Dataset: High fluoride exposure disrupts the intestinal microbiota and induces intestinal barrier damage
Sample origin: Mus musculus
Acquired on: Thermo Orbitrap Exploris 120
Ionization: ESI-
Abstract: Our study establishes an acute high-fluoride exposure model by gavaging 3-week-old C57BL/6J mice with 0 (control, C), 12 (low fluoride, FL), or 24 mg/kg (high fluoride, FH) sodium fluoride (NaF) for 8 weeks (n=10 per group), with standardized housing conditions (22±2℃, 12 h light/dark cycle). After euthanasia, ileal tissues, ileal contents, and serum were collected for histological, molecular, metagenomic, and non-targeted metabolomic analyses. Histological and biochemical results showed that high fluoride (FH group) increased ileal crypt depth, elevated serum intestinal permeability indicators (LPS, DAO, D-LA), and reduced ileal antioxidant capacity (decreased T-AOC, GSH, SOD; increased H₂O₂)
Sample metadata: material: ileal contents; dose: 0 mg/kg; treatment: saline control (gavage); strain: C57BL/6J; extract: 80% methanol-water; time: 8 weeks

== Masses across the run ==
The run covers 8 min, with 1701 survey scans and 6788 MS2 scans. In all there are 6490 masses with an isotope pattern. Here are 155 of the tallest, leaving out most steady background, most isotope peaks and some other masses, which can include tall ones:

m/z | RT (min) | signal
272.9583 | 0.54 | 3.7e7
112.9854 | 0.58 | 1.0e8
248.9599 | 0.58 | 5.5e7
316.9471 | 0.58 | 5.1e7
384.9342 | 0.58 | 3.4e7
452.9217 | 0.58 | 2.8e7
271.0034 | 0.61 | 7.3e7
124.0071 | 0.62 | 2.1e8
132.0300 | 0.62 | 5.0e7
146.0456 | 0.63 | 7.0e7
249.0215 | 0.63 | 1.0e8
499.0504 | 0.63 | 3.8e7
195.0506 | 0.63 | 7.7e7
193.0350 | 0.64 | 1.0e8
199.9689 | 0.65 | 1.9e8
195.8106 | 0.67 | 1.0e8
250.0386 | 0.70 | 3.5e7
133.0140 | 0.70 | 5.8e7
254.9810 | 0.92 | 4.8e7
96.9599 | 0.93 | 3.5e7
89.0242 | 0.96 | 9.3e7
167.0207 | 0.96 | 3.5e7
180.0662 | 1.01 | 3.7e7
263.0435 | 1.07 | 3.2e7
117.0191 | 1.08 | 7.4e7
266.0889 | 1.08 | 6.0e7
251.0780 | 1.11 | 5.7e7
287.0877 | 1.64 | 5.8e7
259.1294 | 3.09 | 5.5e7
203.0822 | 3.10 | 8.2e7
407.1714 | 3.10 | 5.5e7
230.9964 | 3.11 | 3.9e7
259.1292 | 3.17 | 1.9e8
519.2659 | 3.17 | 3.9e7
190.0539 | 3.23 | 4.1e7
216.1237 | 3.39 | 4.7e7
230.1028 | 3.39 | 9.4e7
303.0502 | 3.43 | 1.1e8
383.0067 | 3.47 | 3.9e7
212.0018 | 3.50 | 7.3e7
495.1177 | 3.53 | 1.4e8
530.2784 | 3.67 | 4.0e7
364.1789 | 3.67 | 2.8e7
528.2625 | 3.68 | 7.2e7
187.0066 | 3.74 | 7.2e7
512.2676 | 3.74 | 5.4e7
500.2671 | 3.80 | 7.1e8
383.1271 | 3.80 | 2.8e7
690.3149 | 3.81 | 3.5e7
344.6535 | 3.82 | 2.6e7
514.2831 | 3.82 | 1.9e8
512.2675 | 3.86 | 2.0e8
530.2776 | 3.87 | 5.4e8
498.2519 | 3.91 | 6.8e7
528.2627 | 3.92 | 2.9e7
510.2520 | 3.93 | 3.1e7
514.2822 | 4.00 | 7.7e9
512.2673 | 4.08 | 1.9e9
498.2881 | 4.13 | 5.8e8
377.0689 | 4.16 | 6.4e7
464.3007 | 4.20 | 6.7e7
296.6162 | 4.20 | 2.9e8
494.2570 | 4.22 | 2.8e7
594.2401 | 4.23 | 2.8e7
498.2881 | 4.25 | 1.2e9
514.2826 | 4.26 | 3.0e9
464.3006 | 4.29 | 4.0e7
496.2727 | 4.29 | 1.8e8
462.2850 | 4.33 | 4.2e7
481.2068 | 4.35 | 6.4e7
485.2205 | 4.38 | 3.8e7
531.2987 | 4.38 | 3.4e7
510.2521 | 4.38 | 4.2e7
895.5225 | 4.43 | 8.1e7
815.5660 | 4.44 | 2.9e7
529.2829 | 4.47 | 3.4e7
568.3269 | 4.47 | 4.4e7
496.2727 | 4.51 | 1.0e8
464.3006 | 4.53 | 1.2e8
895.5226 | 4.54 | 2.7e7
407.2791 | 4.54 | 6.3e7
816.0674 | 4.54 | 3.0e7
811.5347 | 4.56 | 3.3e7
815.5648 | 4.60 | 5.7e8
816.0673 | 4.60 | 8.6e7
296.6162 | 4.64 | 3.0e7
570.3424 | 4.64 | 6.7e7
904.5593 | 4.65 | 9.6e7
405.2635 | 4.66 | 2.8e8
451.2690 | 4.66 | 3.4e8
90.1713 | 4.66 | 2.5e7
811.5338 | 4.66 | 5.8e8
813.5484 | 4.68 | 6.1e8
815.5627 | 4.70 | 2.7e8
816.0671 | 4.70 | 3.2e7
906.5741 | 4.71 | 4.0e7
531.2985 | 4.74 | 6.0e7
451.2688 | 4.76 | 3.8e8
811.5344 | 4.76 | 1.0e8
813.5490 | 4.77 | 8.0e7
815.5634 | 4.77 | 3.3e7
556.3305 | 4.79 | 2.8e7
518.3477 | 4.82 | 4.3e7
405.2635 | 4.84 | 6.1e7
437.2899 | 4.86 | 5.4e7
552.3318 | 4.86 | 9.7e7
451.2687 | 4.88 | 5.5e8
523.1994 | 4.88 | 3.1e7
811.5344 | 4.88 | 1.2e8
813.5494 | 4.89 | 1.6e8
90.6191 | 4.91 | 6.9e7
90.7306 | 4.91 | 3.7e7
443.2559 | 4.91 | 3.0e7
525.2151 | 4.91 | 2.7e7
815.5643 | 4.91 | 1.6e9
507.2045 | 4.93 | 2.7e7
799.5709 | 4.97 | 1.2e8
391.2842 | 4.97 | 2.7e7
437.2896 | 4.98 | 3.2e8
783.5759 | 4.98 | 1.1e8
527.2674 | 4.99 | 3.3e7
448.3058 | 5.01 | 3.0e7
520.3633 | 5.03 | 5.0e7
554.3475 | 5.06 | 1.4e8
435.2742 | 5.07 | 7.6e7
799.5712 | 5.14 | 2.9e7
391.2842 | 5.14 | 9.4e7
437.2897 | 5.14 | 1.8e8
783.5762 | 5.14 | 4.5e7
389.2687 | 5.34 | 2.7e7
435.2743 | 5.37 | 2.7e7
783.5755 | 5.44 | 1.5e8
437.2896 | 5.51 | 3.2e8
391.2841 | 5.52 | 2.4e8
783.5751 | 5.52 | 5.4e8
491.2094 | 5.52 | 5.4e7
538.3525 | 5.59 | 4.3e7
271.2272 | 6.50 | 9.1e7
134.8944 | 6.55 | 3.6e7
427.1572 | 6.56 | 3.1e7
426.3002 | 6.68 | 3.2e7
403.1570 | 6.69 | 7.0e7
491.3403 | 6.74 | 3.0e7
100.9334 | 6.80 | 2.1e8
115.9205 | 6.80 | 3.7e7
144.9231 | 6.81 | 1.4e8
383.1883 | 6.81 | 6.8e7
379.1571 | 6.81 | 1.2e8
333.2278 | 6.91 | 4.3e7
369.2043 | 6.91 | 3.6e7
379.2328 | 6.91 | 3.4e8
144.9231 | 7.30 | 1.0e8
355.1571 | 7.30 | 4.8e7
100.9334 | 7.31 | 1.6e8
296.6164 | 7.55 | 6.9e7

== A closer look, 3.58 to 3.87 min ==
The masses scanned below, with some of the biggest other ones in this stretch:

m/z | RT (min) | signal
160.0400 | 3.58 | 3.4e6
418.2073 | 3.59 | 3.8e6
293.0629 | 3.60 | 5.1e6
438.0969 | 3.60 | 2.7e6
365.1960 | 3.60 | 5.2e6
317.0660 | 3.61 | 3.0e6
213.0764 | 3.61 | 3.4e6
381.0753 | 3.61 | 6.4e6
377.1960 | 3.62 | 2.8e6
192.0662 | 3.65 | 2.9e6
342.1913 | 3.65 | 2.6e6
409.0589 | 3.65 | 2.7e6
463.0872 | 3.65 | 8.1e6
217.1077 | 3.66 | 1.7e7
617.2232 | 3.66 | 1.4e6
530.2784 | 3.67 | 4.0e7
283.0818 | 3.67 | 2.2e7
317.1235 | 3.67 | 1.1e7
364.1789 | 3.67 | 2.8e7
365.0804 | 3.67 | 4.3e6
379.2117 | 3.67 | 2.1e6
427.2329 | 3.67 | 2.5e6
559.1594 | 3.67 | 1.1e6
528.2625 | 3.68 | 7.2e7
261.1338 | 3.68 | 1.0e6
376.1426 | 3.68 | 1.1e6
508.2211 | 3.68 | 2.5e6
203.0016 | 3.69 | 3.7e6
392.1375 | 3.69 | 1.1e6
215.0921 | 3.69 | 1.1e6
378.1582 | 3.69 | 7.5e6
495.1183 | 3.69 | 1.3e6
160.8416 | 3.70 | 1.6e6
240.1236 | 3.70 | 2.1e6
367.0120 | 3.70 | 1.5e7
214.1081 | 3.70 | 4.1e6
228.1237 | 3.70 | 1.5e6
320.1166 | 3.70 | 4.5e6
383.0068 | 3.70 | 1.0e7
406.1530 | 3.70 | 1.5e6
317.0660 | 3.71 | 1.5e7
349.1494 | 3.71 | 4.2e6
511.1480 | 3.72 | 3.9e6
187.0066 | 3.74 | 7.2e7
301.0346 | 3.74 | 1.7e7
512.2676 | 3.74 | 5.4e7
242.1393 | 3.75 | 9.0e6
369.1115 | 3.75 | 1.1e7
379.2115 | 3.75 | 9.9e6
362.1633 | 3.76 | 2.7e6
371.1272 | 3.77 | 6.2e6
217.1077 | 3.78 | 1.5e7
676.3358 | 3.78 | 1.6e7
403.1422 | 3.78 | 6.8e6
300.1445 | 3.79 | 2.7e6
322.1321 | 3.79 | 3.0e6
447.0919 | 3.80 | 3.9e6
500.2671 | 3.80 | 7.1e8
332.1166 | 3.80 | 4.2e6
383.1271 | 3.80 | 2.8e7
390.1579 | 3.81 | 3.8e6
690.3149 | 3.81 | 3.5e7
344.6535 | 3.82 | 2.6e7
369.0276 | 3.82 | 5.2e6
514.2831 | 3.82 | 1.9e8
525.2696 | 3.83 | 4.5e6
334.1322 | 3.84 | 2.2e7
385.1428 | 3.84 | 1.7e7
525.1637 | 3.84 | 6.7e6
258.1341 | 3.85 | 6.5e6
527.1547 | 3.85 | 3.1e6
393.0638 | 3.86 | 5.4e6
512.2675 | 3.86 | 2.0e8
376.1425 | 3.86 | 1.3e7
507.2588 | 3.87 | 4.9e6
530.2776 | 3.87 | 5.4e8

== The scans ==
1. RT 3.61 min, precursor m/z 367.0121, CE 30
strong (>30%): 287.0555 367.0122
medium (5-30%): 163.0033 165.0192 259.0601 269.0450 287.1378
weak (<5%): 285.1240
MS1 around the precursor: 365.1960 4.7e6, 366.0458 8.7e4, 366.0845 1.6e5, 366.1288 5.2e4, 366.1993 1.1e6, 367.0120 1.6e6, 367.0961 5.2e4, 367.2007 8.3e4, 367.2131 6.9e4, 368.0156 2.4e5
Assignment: Likely formula C15H12O9S ([M-H]-, ion C15H11O9S-).
Peaks:
367.0122 = C15H11O9S- precursor
287.0555 = C15H11O6-
269.0450 = C15H9O5-
259.0601 = C14H11O5-
165.0192 = C8H5O4-

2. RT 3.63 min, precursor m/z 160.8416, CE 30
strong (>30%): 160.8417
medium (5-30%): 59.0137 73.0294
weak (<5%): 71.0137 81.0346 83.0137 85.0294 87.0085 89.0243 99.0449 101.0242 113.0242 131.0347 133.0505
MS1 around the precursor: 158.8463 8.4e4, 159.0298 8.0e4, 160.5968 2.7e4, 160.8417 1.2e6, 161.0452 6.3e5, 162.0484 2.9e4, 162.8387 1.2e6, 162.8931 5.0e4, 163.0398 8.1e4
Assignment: No formula scored well. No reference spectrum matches.

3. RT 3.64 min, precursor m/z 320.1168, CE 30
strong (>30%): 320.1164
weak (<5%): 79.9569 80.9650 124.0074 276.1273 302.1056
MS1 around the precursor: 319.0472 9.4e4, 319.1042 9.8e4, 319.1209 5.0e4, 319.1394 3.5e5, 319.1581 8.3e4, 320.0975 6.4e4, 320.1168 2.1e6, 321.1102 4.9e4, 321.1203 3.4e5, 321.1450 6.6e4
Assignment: Likely formula C13H23NO6S ([M-H]-, ion C13H22NO6S-).
Peaks:
320.1164 = C13H22NO6S- precursor
302.1056 = C13H20NO5S-
276.1273 = C12H22NO4S-
124.0074 = C2H6NO3S-
80.9650 = HO3S-
Ranked candidates for C13H23NO6S [M-H]-:
O=C(O)CC1(CC(=O)NCCCS(=O)(=O)O)CCCCC1 0.15
CC1CCCC(CC(=O)O)(CC(=O)NCCS(=O)(=O)O)C1 (in silico) 0.03
something else 0.82

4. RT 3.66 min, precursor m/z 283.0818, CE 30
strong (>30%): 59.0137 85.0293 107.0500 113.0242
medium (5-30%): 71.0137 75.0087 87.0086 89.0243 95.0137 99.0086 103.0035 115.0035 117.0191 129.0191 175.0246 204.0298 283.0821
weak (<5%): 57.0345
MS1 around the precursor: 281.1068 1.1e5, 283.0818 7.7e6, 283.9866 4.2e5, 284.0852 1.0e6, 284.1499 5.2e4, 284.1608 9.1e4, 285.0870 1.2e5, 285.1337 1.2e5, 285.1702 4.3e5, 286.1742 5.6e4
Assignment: [M-H]-, C13H16O7, Cc1ccc(OC2OC(C(=O)O)C(O)C(O)C2O)cc1, P-cresol glucuronide [level 2] A positional isomer or stereoisomer could give the same spectrum.
Peaks:
283.0821 = C13H15O7- precursor
175.0246 = C6H7O6-
129.0191 = C5H5O4-
117.0191 = C4H5O4-
115.0035 = C4H3O4-
113.0242 = C5H5O3-
107.0500 = C7H7O-
103.0035 = C3H3O4-
99.0086 = C4H3O3-
95.0137 = C5H3O2-
89.0243 = C3H5O3-
87.0086 = C3H3O3-
85.0293 = C4H5O2-
75.0087 = C2H3O3-
71.0137 = C3H3O2-
59.0137 = C2H3O2-
57.0345 = C3H5O-

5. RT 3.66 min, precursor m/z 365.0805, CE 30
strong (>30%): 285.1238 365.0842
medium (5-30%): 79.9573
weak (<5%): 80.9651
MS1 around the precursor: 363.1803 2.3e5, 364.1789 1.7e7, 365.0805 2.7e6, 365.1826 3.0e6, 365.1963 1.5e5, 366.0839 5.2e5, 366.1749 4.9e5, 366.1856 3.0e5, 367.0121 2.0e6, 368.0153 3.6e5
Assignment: Likely formula C16H18N2O6S ([M-H]-, ion C16H17N2O6S-).
Peaks:
365.0842 = C16H17N2O6S- precursor
285.1238 = C16H17N2O3-

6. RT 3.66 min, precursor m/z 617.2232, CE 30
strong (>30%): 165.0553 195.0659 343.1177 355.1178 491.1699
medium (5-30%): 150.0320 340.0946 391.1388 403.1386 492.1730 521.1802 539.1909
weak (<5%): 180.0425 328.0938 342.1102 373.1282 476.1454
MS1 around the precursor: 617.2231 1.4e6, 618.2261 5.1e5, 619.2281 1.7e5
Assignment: Likely formula C31H38O13 ([M-H]-, ion C31H37O13-).
Peaks:
539.1909 = C29H31O10-
521.1802 = C29H29O9-
491.1699 = C28H27O8-
403.1386 = C21H23O8-
391.1388 = C20H23O8-
355.1178 = C20H19O6-
343.1177 = C19H19O6-
195.0659 = C10H11O4-
165.0553 = C9H9O3-
Ranked candidates for C31H38O13 [M-H]-:
COc1cc(C(O)C(CO)Oc2c(OC)cc(C3Oc4c(OC)cc(C(O)C(O)CO)cc4C3CO)cc2OC)ccc1O 0.49
something else 0.51

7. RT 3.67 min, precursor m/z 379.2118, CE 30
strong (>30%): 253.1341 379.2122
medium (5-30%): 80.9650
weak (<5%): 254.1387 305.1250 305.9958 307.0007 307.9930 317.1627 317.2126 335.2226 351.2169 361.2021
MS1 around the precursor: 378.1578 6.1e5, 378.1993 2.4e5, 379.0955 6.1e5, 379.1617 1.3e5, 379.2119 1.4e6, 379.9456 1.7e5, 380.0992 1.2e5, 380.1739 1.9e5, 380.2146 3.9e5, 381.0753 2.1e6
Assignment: Tentative composition C21H31O6-. A better scan would help confirm this.

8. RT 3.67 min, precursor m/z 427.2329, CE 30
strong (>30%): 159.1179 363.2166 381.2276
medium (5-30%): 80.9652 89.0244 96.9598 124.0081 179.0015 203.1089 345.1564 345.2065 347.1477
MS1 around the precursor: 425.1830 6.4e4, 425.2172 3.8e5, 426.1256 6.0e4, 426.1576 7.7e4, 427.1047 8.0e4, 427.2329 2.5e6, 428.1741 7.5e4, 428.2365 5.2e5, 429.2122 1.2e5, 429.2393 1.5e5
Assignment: The ion is C22H35O8-.
Peaks:
381.2276 = C21H33O6-
363.2166 = C21H31O5-
345.2065 = C21H29O4-
159.1179 = C12H15-
89.0244 = C3H5O3-

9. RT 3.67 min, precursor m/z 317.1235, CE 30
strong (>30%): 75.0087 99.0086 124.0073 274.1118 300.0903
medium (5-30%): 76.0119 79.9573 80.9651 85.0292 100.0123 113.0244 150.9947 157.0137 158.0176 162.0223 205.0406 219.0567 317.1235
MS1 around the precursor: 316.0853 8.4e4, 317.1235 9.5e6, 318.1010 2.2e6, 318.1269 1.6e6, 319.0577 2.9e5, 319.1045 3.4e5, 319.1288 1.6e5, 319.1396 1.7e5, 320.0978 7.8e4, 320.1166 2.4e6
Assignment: Tentative composition C14H21O8-. Much of the strong signal is not assigned to this ion.

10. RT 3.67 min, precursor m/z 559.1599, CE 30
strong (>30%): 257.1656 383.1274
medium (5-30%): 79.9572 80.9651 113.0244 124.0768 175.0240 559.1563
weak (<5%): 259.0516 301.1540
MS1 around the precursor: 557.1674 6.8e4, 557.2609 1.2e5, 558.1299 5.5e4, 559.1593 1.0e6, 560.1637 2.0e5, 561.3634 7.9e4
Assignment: Losses from the precursor: C6H8O6 to 383.1274. No formula scored well. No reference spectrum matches.

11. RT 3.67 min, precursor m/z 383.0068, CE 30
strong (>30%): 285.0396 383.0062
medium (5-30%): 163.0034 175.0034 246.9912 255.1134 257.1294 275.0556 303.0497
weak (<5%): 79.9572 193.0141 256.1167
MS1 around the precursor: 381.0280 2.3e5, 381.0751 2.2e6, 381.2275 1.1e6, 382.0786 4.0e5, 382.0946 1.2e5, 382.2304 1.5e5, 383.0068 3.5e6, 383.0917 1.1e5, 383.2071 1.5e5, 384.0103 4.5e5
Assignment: The ion is C15H11O10S-.
Peaks:
383.0062 = C15H11O10S- precursor
303.0497 = C15H11O7-
285.0396 = C15H9O6-
275.0556 = C14H11O6-
246.9912 = C8H7O7S-

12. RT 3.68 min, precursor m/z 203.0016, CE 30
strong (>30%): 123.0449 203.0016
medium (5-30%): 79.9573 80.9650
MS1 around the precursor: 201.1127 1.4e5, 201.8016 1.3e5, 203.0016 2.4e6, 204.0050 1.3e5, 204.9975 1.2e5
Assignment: Likely formula C7H8O5S ([M-H]-, ion C7H7O5S-).
Peaks:
203.0016 = C7H7O5S- precursor
123.0449 = C7H7O2-
80.9650 = HO3S-

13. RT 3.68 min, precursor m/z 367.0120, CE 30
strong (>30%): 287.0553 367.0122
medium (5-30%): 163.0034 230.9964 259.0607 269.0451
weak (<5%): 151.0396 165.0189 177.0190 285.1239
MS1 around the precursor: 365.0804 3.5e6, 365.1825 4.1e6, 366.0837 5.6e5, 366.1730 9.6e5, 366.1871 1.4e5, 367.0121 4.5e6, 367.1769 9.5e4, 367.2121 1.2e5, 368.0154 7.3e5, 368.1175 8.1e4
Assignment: Likely formula C15H12O9S ([M-H]-, ion C15H11O9S-).
Peaks:
367.0122 = C15H11O9S- precursor
287.0553 = C15H11O6-
269.0451 = C15H9O5-
259.0607 = C14H11O5-
230.9964 = C8H7O6S-
177.0190 = C9H5O4-

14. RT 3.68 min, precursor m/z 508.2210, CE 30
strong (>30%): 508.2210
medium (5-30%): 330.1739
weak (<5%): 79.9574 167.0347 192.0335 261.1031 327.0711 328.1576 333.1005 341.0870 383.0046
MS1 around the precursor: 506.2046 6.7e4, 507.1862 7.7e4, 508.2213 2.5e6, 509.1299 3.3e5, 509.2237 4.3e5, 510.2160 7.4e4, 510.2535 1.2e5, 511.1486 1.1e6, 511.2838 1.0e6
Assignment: Losses from the precursor: C6H12O6 to 328.1576. Tentative formulas, best first: C22H38NO10S- 0.52. If right, neutral C22H39NO10S, [M-H]-. Under C22H38NO10S-: fragment formulas: 333.1005 C14H21O7S-, 330.1739 C16H28NO4S-, 328.1576 C16H26NO4S-, 192.0335 C6H10NO4S-, 167.0347 C8H7O4-. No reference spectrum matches.

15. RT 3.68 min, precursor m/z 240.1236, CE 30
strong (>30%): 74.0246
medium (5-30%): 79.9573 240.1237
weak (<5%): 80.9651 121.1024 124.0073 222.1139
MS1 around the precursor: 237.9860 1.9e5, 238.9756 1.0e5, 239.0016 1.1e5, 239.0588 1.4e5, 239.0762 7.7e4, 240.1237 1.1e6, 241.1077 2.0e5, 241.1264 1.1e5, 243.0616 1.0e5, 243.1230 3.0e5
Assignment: Likely formula C12H19NO4 ([M-H]-, ion C12H18NO4-). Likely class: Carboxylic acids and derivatives.
Peaks:
240.1237 = C12H18NO4- precursor
222.1139 = C12H16NO3-
74.0246 = C2H4NO2-

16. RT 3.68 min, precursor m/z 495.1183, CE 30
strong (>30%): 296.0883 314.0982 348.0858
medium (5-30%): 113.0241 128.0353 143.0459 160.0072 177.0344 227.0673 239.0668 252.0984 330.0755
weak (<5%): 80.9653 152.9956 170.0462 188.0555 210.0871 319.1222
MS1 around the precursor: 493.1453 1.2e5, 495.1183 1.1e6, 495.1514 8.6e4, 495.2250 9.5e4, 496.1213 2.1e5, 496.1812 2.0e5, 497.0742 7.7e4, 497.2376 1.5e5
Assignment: No formula scored well. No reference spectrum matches.

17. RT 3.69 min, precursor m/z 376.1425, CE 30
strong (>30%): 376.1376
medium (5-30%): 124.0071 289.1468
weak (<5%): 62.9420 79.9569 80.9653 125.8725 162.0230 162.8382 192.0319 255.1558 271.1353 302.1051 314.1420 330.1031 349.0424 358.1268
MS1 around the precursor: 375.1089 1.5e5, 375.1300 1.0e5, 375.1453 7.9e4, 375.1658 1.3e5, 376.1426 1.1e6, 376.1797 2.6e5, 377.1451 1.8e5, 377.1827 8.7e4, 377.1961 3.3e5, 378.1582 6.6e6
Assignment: Tentative formulas, best first: C16H26NO7S- 0.17. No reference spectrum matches.

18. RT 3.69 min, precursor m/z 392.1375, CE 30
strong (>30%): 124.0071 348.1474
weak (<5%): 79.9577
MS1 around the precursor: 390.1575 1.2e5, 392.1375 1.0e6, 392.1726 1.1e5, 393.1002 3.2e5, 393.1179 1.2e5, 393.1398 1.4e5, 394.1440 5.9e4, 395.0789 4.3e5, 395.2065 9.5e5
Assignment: Tentative composition C16H26NO8S-.
Peaks:
348.1474 = C15H26NO6S-
124.0071 = C2H6NO3S-

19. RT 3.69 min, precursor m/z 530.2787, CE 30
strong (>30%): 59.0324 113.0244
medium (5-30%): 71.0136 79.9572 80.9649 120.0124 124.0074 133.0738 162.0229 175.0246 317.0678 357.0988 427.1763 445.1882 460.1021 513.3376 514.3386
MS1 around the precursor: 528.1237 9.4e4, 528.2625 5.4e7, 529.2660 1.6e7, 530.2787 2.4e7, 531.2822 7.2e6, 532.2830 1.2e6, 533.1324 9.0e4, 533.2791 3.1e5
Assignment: No formula scored well. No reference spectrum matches.

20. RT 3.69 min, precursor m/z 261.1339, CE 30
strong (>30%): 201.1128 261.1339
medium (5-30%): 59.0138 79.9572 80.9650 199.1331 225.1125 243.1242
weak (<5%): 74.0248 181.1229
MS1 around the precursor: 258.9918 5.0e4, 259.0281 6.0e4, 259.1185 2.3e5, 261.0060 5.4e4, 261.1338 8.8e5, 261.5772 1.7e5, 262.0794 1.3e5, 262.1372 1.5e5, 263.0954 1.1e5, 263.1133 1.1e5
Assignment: The ion is C12H21O6-.
Peaks:
261.1339 = C12H21O6- precursor
243.1242 = C12H19O5-
225.1125 = C12H17O4-
201.1128 = C10H17O4-
199.1331 = C11H19O3-
181.1229 = C11H17O2-
59.0138 = C2H3O2-

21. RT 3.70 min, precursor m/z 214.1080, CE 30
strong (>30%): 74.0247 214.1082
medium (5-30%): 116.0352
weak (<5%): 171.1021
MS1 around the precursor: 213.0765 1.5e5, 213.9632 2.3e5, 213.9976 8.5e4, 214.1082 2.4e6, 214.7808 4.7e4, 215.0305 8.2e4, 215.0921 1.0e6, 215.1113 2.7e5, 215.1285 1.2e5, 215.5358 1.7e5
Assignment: Likely formula C10H17NO4 ([M-H]-, ion C10H16NO4-). Likely class: Carboxylic acids and derivatives.
Peaks:
214.1082 = C10H16NO4- precursor
171.1021 = C9H15O3-
116.0352 = C4H6NO3-
74.0247 = C2H4NO2-

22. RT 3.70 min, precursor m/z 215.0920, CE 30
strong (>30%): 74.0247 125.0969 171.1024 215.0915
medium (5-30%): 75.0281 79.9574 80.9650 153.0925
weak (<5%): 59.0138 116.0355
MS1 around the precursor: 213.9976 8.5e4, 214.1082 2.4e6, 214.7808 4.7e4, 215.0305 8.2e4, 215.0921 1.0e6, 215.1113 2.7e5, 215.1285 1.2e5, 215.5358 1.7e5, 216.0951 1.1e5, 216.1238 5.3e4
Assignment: Likely formula C10H16O5 ([M-H]-, ion C10H15O5-).
Peaks:
215.0915 = C10H15O5- precursor
171.1024 = C9H15O3-
153.0925 = C9H13O2-
125.0969 = C8H13O-
59.0138 = C2H3O2-

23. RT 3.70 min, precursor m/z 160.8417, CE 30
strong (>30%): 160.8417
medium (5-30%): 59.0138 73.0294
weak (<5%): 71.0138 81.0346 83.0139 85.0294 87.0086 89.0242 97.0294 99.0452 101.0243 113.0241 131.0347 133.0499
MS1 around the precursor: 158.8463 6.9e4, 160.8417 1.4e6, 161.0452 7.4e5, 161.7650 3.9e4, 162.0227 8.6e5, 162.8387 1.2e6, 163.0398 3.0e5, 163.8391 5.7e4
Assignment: No formula scored well. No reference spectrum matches.

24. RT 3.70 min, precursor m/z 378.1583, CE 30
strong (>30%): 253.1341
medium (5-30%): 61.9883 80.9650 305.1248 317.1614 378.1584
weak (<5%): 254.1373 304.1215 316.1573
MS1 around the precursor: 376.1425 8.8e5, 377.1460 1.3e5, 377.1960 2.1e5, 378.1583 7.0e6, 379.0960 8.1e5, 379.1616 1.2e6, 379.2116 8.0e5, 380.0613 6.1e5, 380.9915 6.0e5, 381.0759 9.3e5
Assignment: Tentative formulas, best first: C16H28NO7S- 0.52. If right, neutral C16H29NO7S, [M-H]-. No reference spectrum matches.

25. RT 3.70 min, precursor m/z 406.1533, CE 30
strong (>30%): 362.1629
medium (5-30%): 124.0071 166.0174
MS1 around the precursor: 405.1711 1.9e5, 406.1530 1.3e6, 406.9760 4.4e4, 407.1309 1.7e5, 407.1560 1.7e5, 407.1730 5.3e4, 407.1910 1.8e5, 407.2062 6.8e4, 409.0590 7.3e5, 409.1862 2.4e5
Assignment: Losses from the precursor: CO2 to 362.1629. Tentative formulas, best first: C17H28NO8S- 0.57. Under C17H28NO8S-: fragment formulas: 362.1629 C16H28NO6S-, 166.0174 C4H8NO4S-, 124.0071 C2H6NO3S-. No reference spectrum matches.

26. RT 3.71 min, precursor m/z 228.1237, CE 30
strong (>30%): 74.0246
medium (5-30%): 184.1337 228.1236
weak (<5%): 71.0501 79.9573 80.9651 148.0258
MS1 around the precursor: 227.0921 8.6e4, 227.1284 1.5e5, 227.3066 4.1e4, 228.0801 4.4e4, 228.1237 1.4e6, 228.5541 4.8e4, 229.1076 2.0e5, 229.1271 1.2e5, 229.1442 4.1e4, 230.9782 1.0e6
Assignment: Likely formula C11H19NO4 ([M-H]-, ion C11H18NO4-).
Peaks:
228.1236 = C11H18NO4- precursor
184.1337 = C10H18NO2-
74.0246 = C2H4NO2-
Ranked candidates for C11H19NO4 [M-H]-:
CCC(=O)CCCCCC(=O)NCC(=O)O (in silico) 0.12
something else 0.88

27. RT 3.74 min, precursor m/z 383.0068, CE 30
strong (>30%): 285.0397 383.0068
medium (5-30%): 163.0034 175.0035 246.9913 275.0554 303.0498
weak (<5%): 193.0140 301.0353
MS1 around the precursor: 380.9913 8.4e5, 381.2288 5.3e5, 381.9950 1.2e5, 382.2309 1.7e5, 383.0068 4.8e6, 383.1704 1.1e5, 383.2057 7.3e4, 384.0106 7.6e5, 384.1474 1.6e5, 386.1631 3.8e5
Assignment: The ion is C15H11O10S-.
Peaks:
383.0068 = C15H11O10S- precursor
303.0498 = C15H11O7-
301.0353 = C15H9O7-
285.0397 = C15H9O6-
275.0554 = C14H11O6-
246.9913 = C8H7O7S-
193.0140 = C9H5O5-

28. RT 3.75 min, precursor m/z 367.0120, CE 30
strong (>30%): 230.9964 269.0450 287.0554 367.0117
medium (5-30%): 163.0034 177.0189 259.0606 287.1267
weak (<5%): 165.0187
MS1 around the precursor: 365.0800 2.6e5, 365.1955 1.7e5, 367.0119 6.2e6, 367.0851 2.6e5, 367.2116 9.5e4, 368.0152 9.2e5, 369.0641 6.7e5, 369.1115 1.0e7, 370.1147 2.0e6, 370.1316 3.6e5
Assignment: Likely formula C15H12O9S ([M-H]-, ion C15H11O9S-).
Peaks:
367.0117 = C15H11O9S- precursor
287.0554 = C15H11O6-
269.0450 = C15H9O5-
259.0606 = C14H11O5-
230.9964 = C8H7O6S-
177.0189 = C9H5O4-

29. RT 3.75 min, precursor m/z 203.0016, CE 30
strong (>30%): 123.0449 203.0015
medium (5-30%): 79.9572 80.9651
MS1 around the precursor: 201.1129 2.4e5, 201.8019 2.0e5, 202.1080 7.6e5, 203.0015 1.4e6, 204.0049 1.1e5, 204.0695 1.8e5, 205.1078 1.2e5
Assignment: Likely formula C7H8O5S ([M-H]-, ion C7H7O5S-). Likely class: Organic sulfuric acids and derivatives.
Peaks:
203.0015 = C7H7O5S- precursor
123.0449 = C7H7O2-
80.9651 = HO3S-

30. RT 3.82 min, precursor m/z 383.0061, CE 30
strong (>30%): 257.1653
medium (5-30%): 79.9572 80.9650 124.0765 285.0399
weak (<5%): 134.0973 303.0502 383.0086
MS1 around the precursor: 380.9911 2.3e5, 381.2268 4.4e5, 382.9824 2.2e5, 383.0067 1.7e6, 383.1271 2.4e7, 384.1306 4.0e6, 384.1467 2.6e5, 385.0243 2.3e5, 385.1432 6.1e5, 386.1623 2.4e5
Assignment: The ion is C15H11O10S-. A better scan would help confirm this. Much of the strong signal is not assigned to this ion. The spectrum may be mixed.

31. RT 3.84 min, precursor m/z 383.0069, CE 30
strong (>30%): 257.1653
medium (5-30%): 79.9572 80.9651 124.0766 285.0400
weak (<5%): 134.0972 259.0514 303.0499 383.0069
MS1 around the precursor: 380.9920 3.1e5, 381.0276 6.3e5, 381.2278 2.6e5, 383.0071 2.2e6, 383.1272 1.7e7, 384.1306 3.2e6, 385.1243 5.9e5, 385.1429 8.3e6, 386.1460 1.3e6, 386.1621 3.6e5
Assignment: The ion is C15H11O10S-. A better scan would help confirm this. Much of the strong signal is not assigned to this ion. The spectrum may be mixed.

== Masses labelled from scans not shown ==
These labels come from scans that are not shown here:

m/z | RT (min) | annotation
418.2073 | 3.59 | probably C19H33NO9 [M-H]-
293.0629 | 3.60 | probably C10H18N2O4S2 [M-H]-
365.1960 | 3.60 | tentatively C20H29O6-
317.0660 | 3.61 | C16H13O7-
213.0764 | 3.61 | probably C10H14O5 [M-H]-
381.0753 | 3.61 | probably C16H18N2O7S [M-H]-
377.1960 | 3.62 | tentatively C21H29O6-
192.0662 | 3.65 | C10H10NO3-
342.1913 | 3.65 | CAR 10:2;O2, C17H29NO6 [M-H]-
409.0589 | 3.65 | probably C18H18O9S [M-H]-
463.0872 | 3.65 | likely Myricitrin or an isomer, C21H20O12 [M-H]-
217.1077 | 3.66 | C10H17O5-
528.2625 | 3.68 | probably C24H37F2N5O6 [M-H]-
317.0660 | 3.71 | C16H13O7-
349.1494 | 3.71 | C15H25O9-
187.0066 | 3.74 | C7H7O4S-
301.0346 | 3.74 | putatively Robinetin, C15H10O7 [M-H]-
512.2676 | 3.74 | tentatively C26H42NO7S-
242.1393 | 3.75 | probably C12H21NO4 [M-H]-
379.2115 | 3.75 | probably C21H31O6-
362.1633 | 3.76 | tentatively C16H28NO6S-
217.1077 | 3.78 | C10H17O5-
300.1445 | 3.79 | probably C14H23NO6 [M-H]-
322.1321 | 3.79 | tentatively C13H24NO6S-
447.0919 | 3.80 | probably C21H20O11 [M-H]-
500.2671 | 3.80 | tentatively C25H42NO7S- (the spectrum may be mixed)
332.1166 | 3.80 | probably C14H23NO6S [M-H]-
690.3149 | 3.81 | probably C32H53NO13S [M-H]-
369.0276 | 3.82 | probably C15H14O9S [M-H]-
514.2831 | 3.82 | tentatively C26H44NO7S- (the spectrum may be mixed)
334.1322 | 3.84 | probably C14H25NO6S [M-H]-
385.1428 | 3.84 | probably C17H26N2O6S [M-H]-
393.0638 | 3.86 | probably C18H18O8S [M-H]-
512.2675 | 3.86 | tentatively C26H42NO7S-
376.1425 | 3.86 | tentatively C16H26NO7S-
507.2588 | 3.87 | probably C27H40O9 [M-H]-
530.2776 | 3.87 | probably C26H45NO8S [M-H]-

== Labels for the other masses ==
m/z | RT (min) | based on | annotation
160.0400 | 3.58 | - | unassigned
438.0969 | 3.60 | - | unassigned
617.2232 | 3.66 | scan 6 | probably C31H38O13 [M-H]-
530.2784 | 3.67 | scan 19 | unassigned
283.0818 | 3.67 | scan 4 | putatively P-cresol glucuronide or an isomer, C13H16O7 [M-H]-
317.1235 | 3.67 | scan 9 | tentatively C14H21O8- (the spectrum may be mixed)
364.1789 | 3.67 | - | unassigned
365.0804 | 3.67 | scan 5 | probably C16H18N2O6S [M-H]-
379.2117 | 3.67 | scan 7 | tentatively C21H31O6-
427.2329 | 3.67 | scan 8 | C22H35O8-
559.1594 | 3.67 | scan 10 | unassigned
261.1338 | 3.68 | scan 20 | C12H21O6-
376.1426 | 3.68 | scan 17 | unassigned
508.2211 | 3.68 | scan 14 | unassigned
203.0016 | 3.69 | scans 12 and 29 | probably C7H8O5S [M-H]-
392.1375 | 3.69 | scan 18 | tentatively C16H26NO8S-
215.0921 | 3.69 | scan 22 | probably C10H16O5 [M-H]-
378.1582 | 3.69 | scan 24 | unassigned
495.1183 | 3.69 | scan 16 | unassigned
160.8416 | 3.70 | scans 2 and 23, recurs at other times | unassigned (perhaps background, or a peak's tail)
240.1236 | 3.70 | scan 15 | probably C12H19NO4 [M-H]-
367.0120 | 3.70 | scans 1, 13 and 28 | probably C15H12O9S [M-H]-
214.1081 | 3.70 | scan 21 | probably C10H17NO4 [M-H]-
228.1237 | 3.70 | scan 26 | probably C11H19NO4 [M-H]-
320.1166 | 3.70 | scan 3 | probably C13H23NO6S [M-H]-
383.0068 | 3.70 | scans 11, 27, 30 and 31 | C15H11O10S-
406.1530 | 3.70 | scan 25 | unassigned
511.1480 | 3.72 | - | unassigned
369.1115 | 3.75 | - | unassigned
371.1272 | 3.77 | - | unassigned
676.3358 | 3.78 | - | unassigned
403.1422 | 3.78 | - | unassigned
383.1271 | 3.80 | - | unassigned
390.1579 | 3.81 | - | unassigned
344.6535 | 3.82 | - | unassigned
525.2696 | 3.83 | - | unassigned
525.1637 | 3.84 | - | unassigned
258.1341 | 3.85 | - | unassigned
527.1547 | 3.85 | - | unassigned